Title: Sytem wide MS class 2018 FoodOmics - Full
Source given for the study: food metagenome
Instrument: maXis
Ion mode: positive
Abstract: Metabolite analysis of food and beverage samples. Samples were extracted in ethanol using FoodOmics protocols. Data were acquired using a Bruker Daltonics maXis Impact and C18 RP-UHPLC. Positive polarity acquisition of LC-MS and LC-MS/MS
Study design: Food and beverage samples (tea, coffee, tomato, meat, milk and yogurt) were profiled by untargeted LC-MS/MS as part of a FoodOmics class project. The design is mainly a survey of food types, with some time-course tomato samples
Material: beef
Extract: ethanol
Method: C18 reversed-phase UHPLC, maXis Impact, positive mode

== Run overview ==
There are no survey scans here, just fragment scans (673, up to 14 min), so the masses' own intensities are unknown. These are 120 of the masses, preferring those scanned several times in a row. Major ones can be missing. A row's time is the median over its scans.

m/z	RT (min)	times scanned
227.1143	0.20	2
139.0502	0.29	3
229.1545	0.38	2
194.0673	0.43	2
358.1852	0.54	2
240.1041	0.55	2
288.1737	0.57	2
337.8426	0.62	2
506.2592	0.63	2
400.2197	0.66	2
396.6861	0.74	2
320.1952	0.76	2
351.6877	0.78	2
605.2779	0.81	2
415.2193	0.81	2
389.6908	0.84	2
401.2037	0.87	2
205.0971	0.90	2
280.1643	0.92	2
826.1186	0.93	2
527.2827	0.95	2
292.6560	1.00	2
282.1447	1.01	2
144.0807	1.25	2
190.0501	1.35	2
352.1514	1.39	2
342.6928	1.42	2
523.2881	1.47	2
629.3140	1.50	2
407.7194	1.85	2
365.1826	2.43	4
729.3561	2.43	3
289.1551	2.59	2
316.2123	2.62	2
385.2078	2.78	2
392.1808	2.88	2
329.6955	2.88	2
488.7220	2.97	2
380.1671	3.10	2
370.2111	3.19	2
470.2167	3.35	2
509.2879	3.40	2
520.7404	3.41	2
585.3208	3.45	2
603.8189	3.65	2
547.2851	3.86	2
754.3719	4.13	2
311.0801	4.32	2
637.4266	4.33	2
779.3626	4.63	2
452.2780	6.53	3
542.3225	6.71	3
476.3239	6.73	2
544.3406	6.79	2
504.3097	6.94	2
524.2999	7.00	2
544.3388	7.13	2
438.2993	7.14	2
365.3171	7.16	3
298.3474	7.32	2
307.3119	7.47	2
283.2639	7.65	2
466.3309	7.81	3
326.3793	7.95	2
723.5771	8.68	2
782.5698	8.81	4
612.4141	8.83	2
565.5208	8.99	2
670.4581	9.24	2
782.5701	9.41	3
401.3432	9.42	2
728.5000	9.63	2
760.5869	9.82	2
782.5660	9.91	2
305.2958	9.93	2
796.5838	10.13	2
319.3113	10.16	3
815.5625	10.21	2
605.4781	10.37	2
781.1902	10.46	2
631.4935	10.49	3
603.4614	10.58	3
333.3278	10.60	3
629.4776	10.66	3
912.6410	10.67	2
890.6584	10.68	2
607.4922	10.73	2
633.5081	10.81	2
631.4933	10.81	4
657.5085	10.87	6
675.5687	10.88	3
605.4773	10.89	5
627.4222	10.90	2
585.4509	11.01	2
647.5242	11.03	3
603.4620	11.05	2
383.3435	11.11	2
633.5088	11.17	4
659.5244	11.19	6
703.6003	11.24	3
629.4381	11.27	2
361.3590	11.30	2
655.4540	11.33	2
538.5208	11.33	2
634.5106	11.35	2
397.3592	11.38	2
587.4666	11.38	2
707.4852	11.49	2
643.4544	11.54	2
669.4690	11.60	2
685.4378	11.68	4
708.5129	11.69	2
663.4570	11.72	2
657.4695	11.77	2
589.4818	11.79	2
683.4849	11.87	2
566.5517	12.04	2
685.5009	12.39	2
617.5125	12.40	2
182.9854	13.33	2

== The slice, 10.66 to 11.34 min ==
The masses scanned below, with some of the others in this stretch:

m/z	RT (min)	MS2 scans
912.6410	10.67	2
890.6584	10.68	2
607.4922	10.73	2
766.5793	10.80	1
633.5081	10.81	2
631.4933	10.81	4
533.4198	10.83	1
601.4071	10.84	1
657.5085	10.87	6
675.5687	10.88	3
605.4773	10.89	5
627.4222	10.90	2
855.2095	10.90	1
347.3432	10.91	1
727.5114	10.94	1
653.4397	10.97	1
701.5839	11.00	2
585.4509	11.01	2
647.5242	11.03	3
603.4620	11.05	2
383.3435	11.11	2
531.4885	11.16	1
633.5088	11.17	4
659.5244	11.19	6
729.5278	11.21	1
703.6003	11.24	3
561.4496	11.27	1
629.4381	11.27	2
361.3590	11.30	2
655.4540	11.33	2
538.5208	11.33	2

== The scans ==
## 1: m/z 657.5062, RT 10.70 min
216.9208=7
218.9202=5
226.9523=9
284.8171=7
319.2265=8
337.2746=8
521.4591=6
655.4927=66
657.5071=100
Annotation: Ion formula probably C39H70NaO6+.

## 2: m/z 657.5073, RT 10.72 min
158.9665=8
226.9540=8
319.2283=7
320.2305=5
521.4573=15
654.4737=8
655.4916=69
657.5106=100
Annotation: Ion formula probably C39H70NaO6+.

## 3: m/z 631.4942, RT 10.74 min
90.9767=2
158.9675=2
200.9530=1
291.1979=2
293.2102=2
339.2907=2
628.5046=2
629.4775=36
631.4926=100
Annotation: Ion formula probably C37H68NaO6+. A better scan would help confirm this.

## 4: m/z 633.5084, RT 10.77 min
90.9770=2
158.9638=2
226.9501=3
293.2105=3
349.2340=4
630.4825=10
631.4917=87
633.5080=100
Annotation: Ion formula probably C37H70NaO6+.

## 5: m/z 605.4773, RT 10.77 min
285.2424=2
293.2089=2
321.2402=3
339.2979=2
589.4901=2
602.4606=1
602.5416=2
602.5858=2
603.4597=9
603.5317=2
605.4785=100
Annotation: Ion formula probably C35H66NaO6+. A better scan would help confirm this.

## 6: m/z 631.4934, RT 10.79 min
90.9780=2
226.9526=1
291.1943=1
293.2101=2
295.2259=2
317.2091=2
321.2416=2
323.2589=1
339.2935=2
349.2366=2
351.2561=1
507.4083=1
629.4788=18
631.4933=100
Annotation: Ion formula probably C37H68NaO6+. A better scan would help confirm this.

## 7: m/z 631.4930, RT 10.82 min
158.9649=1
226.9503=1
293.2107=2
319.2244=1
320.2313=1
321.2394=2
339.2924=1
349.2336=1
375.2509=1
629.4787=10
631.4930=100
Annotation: The ion is C37H68NaO6+. A better scan would help confirm this.

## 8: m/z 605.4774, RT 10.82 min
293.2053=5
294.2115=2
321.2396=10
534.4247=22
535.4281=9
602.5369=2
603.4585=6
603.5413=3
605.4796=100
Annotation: C35H66NaO6+; most likely C35H66O6 as [M+Na]+. No structure assigned. A better scan would help confirm this. Confidence 0.74.
Peak assignments: m/z 321.2396 C18H34NaO3+; m/z 605.4796 C35H66NaO6+ precursor

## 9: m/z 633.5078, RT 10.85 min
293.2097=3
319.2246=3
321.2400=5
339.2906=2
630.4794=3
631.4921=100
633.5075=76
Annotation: Ion formula probably C37H70NaO6+.

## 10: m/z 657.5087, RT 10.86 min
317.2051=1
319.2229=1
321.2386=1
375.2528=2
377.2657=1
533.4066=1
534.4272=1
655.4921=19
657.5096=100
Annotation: The ion is C39H70NaO6+.

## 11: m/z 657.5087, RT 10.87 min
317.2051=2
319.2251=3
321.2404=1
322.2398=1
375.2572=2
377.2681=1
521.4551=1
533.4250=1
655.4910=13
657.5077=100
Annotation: The ion is C39H70NaO6+.

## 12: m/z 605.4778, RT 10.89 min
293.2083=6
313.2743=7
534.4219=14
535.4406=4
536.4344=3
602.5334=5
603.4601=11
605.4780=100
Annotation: Ion formula probably C35H66NaO6+. A better scan would help confirm this.

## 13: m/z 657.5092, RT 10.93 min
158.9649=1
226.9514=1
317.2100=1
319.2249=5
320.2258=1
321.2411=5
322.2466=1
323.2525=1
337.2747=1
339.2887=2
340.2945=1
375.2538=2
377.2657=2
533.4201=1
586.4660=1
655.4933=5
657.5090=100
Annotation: The ion is C39H70NaO6+. Confidence 0.98.
Peak assignments: m/z 319.2249 C18H32NaO3+; m/z 337.2747 C21H37O3+; m/z 375.2538 C23H35O4+; m/z 377.2657 C21H38NaO4+; m/z 657.5090 C39H70NaO6+ precursor

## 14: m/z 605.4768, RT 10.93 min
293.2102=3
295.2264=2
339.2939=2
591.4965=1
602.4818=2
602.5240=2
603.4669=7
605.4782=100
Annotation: Ion formula probably C35H66NaO6+. A better scan would help confirm this.

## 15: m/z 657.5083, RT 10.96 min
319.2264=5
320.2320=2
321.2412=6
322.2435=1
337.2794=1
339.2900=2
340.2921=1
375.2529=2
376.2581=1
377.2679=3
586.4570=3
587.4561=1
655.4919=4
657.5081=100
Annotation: C39H70NaO6+; most likely C39H70O6 as [M+Na]+. No structure assigned. Confidence 0.97.
Peak assignments: m/z 339.2900 C21H39O3+; m/z 657.5081 C39H70NaO6+ precursor

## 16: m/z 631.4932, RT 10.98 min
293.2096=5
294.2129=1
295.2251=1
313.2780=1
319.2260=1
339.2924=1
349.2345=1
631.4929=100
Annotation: Ion formula probably C37H68NaO6+.
Peak assignments: m/z 293.2096 C16H30NaO3+; m/z 295.2251 C16H32NaO3+; m/z 349.2345 C19H34NaO4+; m/z 631.4929 C37H68NaO6+ precursor

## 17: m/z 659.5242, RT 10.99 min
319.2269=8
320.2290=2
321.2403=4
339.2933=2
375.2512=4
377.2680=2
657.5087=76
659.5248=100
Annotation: The ion is C39H72NaO6+.

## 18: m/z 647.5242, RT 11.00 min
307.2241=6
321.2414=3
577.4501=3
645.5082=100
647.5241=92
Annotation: Ion formula probably C38H72NaO6+.

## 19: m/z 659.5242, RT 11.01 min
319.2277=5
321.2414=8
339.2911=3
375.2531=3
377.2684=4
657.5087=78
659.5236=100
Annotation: The ion is C39H72NaO6+.

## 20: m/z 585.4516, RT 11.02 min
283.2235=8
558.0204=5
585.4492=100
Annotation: Ion formula probably C35H62NaO5+.
Peak assignments: m/z 283.2235 C15H32NaO3+; m/z 585.4492 C35H62NaO5+ precursor

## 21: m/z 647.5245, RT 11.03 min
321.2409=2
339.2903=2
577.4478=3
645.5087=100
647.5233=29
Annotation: Ion formula probably C38H72NaO6+.

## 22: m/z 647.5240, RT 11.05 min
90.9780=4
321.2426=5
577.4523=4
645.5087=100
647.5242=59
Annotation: Ion formula probably C38H72NaO6+.

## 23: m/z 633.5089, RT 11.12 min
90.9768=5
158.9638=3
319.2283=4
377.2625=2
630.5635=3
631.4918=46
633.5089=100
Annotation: Ion formula probably C37H70NaO6+.

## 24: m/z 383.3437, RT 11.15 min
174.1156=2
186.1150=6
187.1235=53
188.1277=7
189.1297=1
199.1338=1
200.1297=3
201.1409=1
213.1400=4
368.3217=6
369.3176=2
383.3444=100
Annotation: Ion formula probably C26H43N2+. Confidence 0.82.
Peak assignments: m/z 186.1150 C12H14N2+•; m/z 187.1235 C12H15N2+; m/z 213.1400 C14H17N2+; m/z 383.3444 C26H43N2+ precursor

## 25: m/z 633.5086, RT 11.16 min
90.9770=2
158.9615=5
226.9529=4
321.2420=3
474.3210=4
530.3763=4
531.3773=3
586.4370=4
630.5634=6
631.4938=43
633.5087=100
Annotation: Reads as inorganic or metal-containing ion. A better scan would help confirm this. Confidence 0.78.

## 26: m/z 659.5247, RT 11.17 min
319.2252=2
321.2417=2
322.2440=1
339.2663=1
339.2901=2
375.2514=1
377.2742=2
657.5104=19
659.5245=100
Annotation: The ion is C39H72NaO6+.

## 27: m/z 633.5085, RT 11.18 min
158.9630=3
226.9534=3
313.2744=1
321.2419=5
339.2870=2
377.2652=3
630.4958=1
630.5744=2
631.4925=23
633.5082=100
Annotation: Ion formula probably C37H70NaO6+.

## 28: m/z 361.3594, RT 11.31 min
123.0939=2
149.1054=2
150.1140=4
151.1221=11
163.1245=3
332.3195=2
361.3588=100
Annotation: Ion formula probably C24H45N2+. A better scan would help confirm this.

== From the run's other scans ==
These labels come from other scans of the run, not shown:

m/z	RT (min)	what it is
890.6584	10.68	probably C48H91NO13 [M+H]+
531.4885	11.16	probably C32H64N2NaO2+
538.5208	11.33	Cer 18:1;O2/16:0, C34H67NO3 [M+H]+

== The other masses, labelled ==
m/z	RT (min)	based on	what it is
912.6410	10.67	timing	probably [M+Na]+ of the molecule that gives 890.6584 (C48H91NO13)
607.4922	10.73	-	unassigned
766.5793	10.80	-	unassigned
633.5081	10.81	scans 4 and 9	tentatively C37H70NaO6+
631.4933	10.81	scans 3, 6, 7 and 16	tentatively C37H68NaO6+
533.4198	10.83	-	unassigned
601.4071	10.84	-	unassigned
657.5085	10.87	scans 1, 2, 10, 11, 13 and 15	probably C39H70O6 [M+Na]+
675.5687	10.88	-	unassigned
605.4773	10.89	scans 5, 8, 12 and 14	probably C35H66O6 [M+Na]+
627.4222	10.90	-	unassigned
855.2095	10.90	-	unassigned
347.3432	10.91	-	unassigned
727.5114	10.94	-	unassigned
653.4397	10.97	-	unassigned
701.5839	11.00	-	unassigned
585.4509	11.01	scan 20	tentatively C35H62NaO5+
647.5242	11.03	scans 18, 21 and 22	tentatively C38H72NaO6+
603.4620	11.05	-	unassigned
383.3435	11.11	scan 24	tentatively C26H43N2+
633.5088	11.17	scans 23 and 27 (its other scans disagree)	tentatively C37H70NaO6+
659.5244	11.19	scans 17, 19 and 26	probably C39H72NaO6+
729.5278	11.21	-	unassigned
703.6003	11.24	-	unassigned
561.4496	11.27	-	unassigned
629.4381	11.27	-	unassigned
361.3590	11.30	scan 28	tentatively C24H45N2+
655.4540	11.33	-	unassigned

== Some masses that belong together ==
- At 10.68 min, 2 masses probably come from one molecule, C48H91NO13: 890.6584 [M+H]+ and 912.6410 [M+Na]+.